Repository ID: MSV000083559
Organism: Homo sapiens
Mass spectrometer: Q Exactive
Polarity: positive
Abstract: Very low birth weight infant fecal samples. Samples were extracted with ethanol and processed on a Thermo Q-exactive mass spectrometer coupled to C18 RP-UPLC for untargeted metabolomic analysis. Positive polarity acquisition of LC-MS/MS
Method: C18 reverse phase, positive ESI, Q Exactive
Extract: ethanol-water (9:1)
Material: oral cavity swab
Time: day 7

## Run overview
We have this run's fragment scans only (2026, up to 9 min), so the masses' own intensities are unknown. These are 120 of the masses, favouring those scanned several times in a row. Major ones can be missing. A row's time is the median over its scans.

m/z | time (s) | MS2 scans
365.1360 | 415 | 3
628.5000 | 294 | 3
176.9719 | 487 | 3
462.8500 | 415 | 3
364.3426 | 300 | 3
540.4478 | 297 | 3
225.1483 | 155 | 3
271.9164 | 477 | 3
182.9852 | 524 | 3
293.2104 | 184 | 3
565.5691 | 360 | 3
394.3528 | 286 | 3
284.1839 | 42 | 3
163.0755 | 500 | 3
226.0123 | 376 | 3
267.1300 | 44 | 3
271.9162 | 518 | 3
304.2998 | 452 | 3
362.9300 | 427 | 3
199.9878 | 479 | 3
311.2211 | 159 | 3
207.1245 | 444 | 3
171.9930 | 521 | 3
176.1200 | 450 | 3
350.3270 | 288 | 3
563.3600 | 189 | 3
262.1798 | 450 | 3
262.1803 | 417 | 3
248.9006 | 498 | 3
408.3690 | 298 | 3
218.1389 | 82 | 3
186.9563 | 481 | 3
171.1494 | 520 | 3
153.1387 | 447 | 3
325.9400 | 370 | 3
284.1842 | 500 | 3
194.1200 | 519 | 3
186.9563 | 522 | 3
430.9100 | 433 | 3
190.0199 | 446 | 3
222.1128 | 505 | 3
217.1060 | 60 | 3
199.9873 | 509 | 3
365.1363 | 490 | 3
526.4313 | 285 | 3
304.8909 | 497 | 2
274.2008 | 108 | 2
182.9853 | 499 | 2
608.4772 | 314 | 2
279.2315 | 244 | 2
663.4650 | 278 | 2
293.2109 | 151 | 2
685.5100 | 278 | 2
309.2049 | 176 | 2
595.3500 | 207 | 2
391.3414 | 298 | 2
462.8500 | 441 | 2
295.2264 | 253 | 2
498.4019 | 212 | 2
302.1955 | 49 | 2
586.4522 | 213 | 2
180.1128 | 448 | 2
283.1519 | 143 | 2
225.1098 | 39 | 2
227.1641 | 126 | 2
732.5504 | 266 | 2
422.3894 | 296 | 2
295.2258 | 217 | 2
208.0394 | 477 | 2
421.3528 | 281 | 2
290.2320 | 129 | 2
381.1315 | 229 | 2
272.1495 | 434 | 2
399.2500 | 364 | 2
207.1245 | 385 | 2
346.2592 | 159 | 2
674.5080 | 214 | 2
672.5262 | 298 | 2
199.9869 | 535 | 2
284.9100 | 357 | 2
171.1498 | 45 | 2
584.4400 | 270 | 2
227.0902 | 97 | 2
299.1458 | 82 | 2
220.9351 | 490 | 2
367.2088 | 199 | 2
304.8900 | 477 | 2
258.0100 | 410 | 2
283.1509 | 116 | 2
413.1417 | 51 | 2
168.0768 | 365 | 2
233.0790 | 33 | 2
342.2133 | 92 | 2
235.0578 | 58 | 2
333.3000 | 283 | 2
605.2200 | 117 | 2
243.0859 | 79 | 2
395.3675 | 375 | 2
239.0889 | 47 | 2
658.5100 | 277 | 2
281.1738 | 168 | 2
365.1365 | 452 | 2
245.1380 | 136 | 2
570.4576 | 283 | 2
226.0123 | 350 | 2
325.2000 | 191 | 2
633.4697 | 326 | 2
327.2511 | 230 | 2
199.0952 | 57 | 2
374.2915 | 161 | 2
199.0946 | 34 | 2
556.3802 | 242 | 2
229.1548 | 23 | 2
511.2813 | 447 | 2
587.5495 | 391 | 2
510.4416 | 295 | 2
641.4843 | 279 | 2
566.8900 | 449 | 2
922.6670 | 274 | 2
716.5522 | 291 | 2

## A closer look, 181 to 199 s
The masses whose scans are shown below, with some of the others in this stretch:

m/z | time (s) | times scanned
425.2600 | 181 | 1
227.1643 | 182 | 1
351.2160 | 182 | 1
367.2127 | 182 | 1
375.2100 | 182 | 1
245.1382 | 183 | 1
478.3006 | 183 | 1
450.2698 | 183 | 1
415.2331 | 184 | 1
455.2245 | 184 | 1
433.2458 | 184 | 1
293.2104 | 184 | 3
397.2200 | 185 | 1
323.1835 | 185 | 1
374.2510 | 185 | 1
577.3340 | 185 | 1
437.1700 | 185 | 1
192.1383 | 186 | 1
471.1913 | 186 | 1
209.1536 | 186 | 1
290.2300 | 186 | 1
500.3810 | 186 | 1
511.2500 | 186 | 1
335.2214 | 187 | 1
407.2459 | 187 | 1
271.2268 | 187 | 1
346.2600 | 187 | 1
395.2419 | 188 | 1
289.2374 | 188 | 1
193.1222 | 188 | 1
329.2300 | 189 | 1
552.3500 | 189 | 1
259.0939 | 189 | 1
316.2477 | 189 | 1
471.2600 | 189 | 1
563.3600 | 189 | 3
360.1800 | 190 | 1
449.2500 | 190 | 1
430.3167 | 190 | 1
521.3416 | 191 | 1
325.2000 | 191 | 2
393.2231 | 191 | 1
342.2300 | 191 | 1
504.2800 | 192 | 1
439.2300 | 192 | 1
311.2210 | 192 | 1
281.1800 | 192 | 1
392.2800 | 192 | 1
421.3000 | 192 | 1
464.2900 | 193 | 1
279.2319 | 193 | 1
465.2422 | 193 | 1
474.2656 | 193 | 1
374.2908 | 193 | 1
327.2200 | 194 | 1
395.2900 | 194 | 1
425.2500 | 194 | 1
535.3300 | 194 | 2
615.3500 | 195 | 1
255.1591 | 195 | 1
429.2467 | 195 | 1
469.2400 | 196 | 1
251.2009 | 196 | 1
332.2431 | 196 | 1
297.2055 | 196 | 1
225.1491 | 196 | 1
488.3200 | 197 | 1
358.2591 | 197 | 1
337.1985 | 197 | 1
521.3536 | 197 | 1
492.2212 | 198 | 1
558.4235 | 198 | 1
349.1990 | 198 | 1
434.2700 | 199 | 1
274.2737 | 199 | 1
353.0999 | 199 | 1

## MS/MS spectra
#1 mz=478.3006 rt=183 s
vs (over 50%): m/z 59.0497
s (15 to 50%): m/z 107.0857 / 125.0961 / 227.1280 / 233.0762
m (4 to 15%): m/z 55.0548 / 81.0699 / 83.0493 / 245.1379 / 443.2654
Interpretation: C23H44NO9+; most likely C23H40O9 as [M+NH4]+. No structure assigned.
Annotated peaks:
  443.2654 C23H39O8+ loss of H2O + NH3
  245.1379 C12H21O5+
  227.1280 C12H19O4+
  125.0961 C8H13O+
  107.0857 C8H11+
  83.0493 C5H7O+
  81.0699 C6H9+
  59.0497 C3H7O+
  55.0548 C4H7+

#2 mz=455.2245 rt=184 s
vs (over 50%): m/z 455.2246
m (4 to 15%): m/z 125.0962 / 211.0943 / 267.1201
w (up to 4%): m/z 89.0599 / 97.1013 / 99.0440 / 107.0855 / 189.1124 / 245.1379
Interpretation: Ion formula probably C21H36NaO9+.
Annotated peaks:
  455.2246 C21H36NaO9+ precursor
  267.1201 C12H20NaO5+
  245.1379 C12H21O5+
  211.0943 C9H16NaO4+
  189.1124 C9H17O4+
  125.0962 C8H13O+
  107.0855 C8H11+
  99.0440 C5H7O2+
  97.1013 C7H13+
  89.0599 C4H9O2+

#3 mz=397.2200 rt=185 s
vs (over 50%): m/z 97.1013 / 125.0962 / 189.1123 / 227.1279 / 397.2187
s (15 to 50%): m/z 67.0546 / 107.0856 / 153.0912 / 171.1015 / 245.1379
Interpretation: Ion formula probably C19H34NaO7+. This spectrum alone may not be enough to confirm it.
Annotated peaks:
  397.2187 C19H34NaO7+ precursor
  245.1379 C12H21O5+
  227.1279 C12H19O4+
  189.1123 C9H17O4+
  171.1015 C9H15O3+
  153.0912 C9H13O2+
  125.0962 C8H13O+
  107.0856 C8H11+
  97.1013 C7H13+
  67.0546 C5H7+

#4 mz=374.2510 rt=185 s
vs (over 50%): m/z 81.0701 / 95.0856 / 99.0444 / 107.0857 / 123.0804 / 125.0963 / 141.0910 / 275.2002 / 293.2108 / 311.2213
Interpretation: Ion formula probably C19H36NO6+. A better scan would help confirm this.
Annotated peaks:
  311.2213 C18H31O4+ loss of CH5NO2
  293.2108 C18H29O3+
  275.2002 C18H27O2+
  141.0910 C8H13O2+
  125.0963 C8H13O+
  123.0804 C8H11O+
  107.0857 C8H11+
  99.0444 C5H7O2+
  95.0856 C7H11+
  81.0701 C6H9+

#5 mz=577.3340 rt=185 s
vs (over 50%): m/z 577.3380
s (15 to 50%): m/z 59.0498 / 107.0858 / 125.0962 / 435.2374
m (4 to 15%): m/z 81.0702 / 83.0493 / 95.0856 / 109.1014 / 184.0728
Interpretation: Candidate ion formulas, none certain: C32H49O9+ 0.19. Low-mass fragments fit 109.1014 C8H13+, 107.0858 C8H11+, 95.0856 C7H11+, 81.0702 C6H9+, 59.0498 C3H7O+.

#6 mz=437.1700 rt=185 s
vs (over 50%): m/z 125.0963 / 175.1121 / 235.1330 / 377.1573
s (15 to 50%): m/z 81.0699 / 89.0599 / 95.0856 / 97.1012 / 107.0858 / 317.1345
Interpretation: Low-mass fragments fit 107.0858 C8H11+, 97.1012 C7H13+, 95.0856 C7H11+, 89.0599 C4H9O2+, 81.0699 C6H9+. Commonly read as 89.0599 (polyethylene glycol unit), though other structures fit.

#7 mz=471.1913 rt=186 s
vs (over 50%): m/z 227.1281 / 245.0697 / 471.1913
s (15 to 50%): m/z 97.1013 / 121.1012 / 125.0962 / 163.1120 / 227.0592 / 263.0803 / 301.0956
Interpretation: Low-mass fragments fit 121.1012 C9H13+, 97.1013 C7H13+.

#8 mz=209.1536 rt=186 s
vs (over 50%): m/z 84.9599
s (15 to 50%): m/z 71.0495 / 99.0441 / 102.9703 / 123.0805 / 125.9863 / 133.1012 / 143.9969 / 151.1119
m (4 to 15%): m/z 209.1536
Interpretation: C13H21O2+; most likely C13H20O2 as [M+H]+. No structure assigned.

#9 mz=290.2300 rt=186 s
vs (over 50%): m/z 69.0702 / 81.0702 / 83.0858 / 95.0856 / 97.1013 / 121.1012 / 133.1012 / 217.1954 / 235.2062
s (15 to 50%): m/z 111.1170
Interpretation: Low-mass fragments fit 83.0858 C6H11+, 81.0702 C6H9+, 69.0702 C5H9+.

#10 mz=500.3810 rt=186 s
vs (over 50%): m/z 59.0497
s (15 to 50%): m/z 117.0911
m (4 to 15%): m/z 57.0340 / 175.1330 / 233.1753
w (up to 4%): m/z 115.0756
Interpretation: Likely PPG (8), CC(O)COC(C)COC(C)COC(C)COC(C)COC(C)COC(C)COC(C)CO (C24H50O9, [M+NH4]+). Class: Organooxygen compounds.
Chance of each structure for C24H50O9 [M+NH4]+:
  PPG (8), CC(O)COC(C)COC(C)COC(C)COC(C)COC(C)COC(C)COC(C)CO: 0.72
  CC(O)COC(C)COC(C)COC(C)COCC(C)OCC(C)OCC(C)OCC(C)O: 0.06
  other: 0.22
Annotated peaks:
  233.1753 C12H25O4+
  175.1330 C9H19O3+
  117.0911 C6H13O2+
  59.0497 C3H7O+
  57.0340 C3H5O+

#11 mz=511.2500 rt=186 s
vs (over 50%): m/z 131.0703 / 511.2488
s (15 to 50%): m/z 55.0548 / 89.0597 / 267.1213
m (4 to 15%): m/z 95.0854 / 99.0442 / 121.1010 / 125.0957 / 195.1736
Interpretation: C24H40NaO10+; most likely C24H40O10 as [M+Na]+. No structure assigned. A better scan would help confirm this.
Annotated peaks:
  511.2488 C24H40NaO10+ precursor
  195.1736 C13H23O+
  131.0703 C6H11O3+
  125.0957 C8H13O+
  121.1010 C9H13+
  99.0442 C5H7O2+
  95.0854 C7H11+
  89.0597 C4H9O2+
  55.0548 C4H7+

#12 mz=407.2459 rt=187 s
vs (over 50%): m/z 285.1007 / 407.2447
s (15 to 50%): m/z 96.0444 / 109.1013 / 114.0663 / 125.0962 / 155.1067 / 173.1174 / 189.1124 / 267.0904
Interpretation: Low-mass fragments fit 109.1013 C8H13+.

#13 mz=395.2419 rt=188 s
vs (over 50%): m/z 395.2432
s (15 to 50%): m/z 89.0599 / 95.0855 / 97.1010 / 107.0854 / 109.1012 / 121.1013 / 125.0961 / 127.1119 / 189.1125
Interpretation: Ion formula probably C22H35O6+.
Annotated peaks:
  395.2432 C22H35O6+ precursor
  189.1125 C9H17O4+
  127.1119 C8H15O+
  125.0961 C8H13O+
  121.1013 C9H13+
  109.1012 C8H13+
  107.0854 C8H11+
  97.1010 C7H13+
  95.0855 C7H11+

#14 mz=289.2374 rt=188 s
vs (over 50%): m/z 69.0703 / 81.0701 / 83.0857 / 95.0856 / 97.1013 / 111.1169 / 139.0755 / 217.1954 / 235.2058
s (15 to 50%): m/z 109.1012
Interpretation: C16H33O4+; most likely C16H32O4 as [M+H]+. No structure assigned. Class: Fatty Acyls.
Chance of each structure for C16H32O4 [M+H]+:
  10,16-dihydroxyhexadecanoic acid, O=C(O)CCCCCCCCC(O)CCCCCCO: 0.13
  9,16-dihydroxy-palmitic acid, O=C(O)CCCCCCCC(O)CCCCCCCO: 0.05
  11,16-dihydroxyhexadecanoic acid, O=C(O)CCCCCCCCCC(O)CCCCCO: 0.03
  other: 0.79
Annotated peaks:
  235.2058 C16H27O+ loss of 3 H2O
  217.1954 C16H25+
  139.0755 C8H11O2+
  111.1169 C8H15+
  109.1012 C8H13+
  97.1013 C7H13+
  95.0856 C7H11+
  83.0857 C6H11+
  81.0701 C6H9+
  69.0703 C5H9+

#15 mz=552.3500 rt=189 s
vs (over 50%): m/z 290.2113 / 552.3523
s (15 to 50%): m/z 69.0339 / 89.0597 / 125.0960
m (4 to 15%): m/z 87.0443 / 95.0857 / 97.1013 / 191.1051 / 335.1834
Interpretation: Low-mass fragments fit 97.1013 C7H13+, 95.0857 C7H11+, 89.0597 C4H9O2+, 87.0443 C4H7O2+, 69.0339 C4H5O+. Commonly read as 89.0597 (polyethylene glycol unit), though other structures fit.

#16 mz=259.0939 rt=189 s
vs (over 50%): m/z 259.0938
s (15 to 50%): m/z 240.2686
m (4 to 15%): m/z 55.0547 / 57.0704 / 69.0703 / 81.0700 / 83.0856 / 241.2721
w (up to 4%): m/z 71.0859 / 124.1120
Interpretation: C13H16NaO4+; most likely C13H16O4 as [M+Na]+. No structure assigned.
Annotated peaks:
  259.0938 C13H16NaO4+ precursor
  83.0856 C6H11+
  81.0700 C6H9+
  71.0859 C5H11+
  69.0703 C5H9+
  57.0704 C4H9+
  55.0547 C4H7+

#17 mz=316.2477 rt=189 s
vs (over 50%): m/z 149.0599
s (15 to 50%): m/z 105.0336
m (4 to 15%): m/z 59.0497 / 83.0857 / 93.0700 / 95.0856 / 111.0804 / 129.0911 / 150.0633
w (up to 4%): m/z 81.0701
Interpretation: The ion is C17H34NO4+. A better scan would help confirm this.
Annotated peaks:
  149.0599 C9H9O2+
  129.0911 C7H13O2+
  111.0804 C7H11O+
  105.0336 C7H5O+
  95.0856 C7H11+
  93.0700 C7H9+
  83.0857 C6H11+
  59.0497 C3H7O+

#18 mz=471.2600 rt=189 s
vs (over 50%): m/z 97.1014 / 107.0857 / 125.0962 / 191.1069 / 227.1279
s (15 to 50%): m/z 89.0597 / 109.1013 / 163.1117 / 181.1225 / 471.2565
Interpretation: Ion formula probably C24H39O9+.
Annotated peaks:
  471.2565 C24H39O9+ precursor
  227.1279 C12H19O4+
  191.1069 C12H15O2+
  181.1225 C11H17O2+
  163.1117 C11H15O+
  125.0962 C8H13O+
  109.1013 C8H13+
  107.0857 C8H11+
  97.1014 C7H13+
  89.0597 C4H9O2+

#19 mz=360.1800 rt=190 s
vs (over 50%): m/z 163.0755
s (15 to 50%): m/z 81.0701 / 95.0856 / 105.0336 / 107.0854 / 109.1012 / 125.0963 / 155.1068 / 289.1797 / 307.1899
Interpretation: Ion formula probably C20H26NO5+.
Annotated peaks:
  289.1797 C18H25O3+ loss of C2HNO2
  163.0755 C10H11O2+
  155.1068 C9H15O2+
  125.0963 C8H13O+
  109.1012 C8H13+
  107.0854 C8H11+
  105.0336 C7H5O+
  95.0856 C7H11+
  81.0701 C6H9+

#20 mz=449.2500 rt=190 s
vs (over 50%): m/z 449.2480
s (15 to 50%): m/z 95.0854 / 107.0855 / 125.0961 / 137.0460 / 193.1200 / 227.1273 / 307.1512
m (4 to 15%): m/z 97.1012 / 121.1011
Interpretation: Candidate ion formulas, none certain: C23H38NaO7+ 0.12. Low-mass fragments fit 121.1011 C9H13+, 107.0855 C8H11+, 97.1012 C7H13+, 95.0854 C7H11+.

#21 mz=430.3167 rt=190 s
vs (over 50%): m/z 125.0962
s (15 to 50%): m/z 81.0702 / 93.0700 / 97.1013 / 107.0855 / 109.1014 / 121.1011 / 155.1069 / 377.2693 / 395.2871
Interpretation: C23H44NO6+; most likely C23H40O6 as [M+NH4]+. No structure assigned.
Annotated peaks:
  377.2693 C23H37O4+ loss of 2 H2O + NH3
  155.1069 C9H15O2+
  125.0962 C8H13O+
  121.1011 C9H13+
  109.1014 C8H13+
  107.0855 C8H11+
  97.1013 C7H13+
  93.0700 C7H9+
  81.0702 C6H9+

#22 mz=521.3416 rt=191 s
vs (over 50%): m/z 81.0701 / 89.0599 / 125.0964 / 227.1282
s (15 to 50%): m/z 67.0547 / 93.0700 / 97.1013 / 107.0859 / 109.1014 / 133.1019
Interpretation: Candidate ion formulas, none certain: C25H49N2O9+ 0.39. Low-mass fragments fit 133.1019 C10H13+, 109.1014 C8H13+, 107.0859 C8H11+, 97.1013 C7H13+, 93.0700 C7H9+, 89.0599 C4H9O2+, 81.0701 C6H9+, 67.0547 C5H7+. Commonly read as 89.0599 (polyethylene glycol unit), though other structures fit.

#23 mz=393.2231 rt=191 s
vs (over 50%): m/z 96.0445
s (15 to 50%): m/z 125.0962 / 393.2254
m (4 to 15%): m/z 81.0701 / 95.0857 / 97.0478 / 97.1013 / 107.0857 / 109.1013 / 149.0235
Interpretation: Ion formula probably C20H34NaO6+.

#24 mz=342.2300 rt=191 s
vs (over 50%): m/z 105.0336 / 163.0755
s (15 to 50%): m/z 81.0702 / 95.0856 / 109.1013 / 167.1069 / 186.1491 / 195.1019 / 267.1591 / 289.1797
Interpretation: Low-mass fragments fit 109.1013 C8H13+, 95.0856 C7H11+, 81.0702 C6H9+.

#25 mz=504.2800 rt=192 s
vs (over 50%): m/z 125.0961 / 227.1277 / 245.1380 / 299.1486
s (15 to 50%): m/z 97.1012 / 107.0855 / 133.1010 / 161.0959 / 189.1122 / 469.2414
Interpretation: Ion formula probably C24H42NO10+.
Annotated peaks:
  469.2414 C24H37O9+ loss of H2O + NH3
  299.1486 C15H23O6+
  245.1380 C12H21O5+
  227.1277 C12H19O4+
  189.1122 C9H17O4+
  161.0959 C11H13O+
  133.1010 C10H13+
  125.0961 C8H13O+
  107.0855 C8H11+
  97.1012 C7H13+

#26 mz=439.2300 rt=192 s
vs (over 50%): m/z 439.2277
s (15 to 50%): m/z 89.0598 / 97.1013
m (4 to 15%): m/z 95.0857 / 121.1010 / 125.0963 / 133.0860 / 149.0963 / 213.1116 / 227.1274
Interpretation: C21H36NaO8+; most likely C21H36O8 as [M+Na]+. No structure assigned. A better scan would help confirm this.
Annotated peaks:
  439.2277 C21H36NaO8+ precursor
  227.1274 C12H19O4+
  213.1116 C11H17O4+
  149.0963 C10H13O+
  133.0860 C6H13O3+
  125.0963 C8H13O+
  121.1010 C9H13+
  97.1013 C7H13+
  95.0857 C7H11+
  89.0598 C4H9O2+

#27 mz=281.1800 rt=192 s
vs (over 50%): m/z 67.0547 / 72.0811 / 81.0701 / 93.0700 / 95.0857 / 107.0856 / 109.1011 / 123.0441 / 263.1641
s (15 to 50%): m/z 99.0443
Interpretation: Low-mass fragments fit 95.0857 C7H11+, 93.0700 C7H9+, 81.0701 C6H9+, 72.0811 C4H10N+, 67.0547 C5H7+.

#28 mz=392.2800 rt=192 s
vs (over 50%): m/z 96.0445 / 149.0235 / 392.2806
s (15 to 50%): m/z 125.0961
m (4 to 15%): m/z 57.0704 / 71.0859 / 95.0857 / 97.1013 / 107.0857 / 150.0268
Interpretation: Ion formula probably C23H38NO4+.
Annotated peaks:
  392.2806 C23H38NO4+ precursor
  149.0235 C8H5O3+
  125.0961 C8H13O+
  107.0857 C8H11+
  97.1013 C7H13+
  96.0445 C5H6NO+
  95.0857 C7H11+
  71.0859 C5H11+
  57.0704 C4H9+

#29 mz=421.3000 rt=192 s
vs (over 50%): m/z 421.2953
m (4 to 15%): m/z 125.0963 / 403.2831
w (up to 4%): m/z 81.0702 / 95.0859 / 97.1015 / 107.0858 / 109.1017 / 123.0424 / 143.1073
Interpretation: Low-mass fragments fit 143.1073 C8H15O2+, 109.1017 C8H13+, 107.0858 C8H11+, 97.1015 C7H13+, 95.0859 C7H11+, 81.0702 C6H9+.

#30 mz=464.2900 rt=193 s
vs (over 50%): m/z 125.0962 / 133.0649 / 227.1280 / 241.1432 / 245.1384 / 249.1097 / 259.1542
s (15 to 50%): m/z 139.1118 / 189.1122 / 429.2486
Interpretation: Not annotated.

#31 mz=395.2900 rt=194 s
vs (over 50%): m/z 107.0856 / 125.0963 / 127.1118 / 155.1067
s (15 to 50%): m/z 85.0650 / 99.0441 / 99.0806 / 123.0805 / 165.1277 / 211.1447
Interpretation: Candidate ion formulas, none certain: C22H39N2O4+ 0.59. The first would be C22H38N2O4 as [M+H]+. Under C22H39N2O4+: fragment formulas: 211.1447 C11H19N2O2+, 165.1277 C11H17O+, 155.1067 C9H15O2+, 127.1118 C8H15O+, 125.0963 C8H13O+, 123.0805 C8H11O+, 107.0856 C8H11+, 99.0806 C6H11O+, 99.0441 C5H7O2+, 85.0650 C5H9O+.

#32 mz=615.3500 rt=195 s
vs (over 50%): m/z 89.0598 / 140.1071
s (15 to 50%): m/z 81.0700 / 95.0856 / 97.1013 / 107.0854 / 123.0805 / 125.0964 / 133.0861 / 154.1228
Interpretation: Low-mass fragments fit 107.0854 C8H11+, 97.1013 C7H13+, 95.0856 C7H11+, 89.0598 C4H9O2+, 81.0700 C6H9+. Commonly read as 89.0598 (polyethylene glycol unit), though other structures fit.

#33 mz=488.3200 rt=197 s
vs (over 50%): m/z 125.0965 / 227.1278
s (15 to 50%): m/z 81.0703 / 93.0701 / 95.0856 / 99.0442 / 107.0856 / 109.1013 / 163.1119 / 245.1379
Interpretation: Ion formula probably C25H46NO8+.
Annotated peaks:
  245.1379 C12H21O5+
  227.1278 C12H19O4+
  163.1119 C11H15O+
  125.0965 C8H13O+
  109.1013 C8H13+
  107.0856 C8H11+
  99.0442 C5H7O2+
  95.0856 C7H11+
  93.0701 C7H9+
  81.0703 C6H9+

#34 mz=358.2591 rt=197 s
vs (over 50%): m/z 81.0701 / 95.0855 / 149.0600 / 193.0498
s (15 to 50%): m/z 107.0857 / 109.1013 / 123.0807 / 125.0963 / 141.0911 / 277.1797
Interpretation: C19H36NO5+; most likely C19H32O5 as [M+NH4]+. No structure assigned.
Annotated peaks:
  277.1797 C17H25O3+
  149.0600 C9H9O2+
  141.0911 C8H13O2+
  125.0963 C8H13O+
  123.0807 C8H11O+
  109.1013 C8H13+
  107.0857 C8H11+
  95.0855 C7H11+
  81.0701 C6H9+

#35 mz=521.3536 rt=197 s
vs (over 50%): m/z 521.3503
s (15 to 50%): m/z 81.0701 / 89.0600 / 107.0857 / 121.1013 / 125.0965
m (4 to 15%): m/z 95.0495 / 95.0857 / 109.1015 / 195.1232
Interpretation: Low-mass fragments fit 125.0965 C8H13O+, 121.1013 C9H13+, 109.1015 C8H13+, 107.0857 C8H11+, 95.0857 C7H11+, 89.0600 C4H9O2+, 81.0701 C6H9+. Commonly read as 89.0600 (polyethylene glycol unit), though other structures fit.

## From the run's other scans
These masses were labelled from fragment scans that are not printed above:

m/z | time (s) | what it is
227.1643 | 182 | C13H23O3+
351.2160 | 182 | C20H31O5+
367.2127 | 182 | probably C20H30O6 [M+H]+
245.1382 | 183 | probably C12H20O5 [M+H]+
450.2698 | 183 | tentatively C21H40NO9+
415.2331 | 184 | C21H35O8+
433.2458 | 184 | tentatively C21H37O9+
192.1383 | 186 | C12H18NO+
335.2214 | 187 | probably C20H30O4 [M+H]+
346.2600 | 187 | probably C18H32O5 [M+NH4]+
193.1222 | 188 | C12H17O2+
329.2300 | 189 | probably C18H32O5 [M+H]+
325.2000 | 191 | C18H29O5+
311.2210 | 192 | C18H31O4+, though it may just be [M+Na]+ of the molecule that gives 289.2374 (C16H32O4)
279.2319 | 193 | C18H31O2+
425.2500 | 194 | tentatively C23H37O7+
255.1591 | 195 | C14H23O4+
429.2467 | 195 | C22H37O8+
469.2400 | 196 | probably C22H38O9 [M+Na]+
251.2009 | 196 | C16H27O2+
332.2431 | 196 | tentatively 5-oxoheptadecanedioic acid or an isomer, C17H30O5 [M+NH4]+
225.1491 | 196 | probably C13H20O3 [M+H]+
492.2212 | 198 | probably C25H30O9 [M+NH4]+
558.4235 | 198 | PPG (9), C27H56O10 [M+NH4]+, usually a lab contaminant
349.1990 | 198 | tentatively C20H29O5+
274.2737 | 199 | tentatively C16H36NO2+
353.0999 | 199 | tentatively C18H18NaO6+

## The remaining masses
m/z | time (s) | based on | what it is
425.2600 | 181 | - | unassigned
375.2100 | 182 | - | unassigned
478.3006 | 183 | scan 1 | probably C23H40O9 [M+NH4]+
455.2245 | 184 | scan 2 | tentatively C21H36NaO9+
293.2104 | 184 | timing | probably [M+H-2H2O]+ of the molecule that gives 329.2300 (C18H32O5)
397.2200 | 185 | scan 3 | tentatively C19H34NaO7+
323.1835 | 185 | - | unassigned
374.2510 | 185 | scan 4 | tentatively C19H36NO6+
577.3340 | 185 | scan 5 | unassigned
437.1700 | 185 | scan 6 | unassigned
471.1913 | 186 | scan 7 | unassigned
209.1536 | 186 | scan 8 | probably C13H20O2 [M+H]+
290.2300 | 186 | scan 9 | unassigned
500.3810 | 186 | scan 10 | likely PPG (8), C24H50O9 [M+NH4]+, usually a lab contaminant
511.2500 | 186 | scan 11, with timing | probably [2M+Na]+ of the molecule that gives 245.1382 (C12H20O5)
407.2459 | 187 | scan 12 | unassigned
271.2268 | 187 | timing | probably [M+H-H2O]+ of the molecule that gives 289.2374 (C16H32O4)
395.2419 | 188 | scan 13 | tentatively C22H35O6+
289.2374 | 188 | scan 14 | probably C16H32O4 [M+H]+
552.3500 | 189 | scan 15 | unassigned
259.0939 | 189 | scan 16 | probably C13H16O4 [M+Na]+
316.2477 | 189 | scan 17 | probably C17H34NO4+
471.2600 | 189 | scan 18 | tentatively C24H39O9+
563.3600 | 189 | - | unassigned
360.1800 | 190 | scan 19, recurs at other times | tentatively C20H26NO5+ (perhaps background, or a peak's tail)
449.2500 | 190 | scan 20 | unassigned
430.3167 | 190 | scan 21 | probably C23H40O6 [M+NH4]+
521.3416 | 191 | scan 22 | unassigned
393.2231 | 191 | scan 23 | tentatively C20H34NaO6+
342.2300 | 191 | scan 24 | unassigned
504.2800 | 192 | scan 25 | tentatively C24H42NO10+
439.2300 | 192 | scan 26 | probably C21H36O8 [M+Na]+
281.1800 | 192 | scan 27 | unassigned
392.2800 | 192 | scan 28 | tentatively C23H38NO4+
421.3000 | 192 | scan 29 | unassigned
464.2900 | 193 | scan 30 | unassigned
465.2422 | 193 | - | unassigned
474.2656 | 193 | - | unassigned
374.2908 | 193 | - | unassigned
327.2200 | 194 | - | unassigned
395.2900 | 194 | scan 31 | unassigned
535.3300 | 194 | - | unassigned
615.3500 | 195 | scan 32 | unassigned
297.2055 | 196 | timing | probably [M+H-H2O]+ of the molecule that gives 332.2431 (tentatively 5-oxoheptadecanedioic acid or an isomer)
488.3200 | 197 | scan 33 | tentatively C25H46NO8+
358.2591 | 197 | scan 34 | probably C19H32O5 [M+NH4]+
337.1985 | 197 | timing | probably [M+Na]+ of the molecule that gives 332.2431 (tentatively 5-oxoheptadecanedioic acid or an isomer)
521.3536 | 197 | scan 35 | unassigned
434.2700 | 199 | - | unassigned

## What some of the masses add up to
- At 183 s, 2 masses probably come from one molecule, C12H20O5: 245.1382 [M+H]+ and 511.2500 [2M+Na]+.
- At 188 s, 2 masses probably come from one molecule, C16H32O4: 289.2374 [M+H]+ and 271.2268 [M+H-H2O]+.
- At 189 s, 2 masses probably come from one molecule, C18H32O5: 329.2300 [M+H]+ and 293.2104 [M+H-2H2O]+.
- At 196 s, 3 masses probably come from one molecule, tentatively 5-oxoheptadecanedioic acid or an isomer (C17H30O5): 332.2431 [M+NH4]+, 337.1985 [M+Na]+ and 297.2055 [M+H-H2O]+.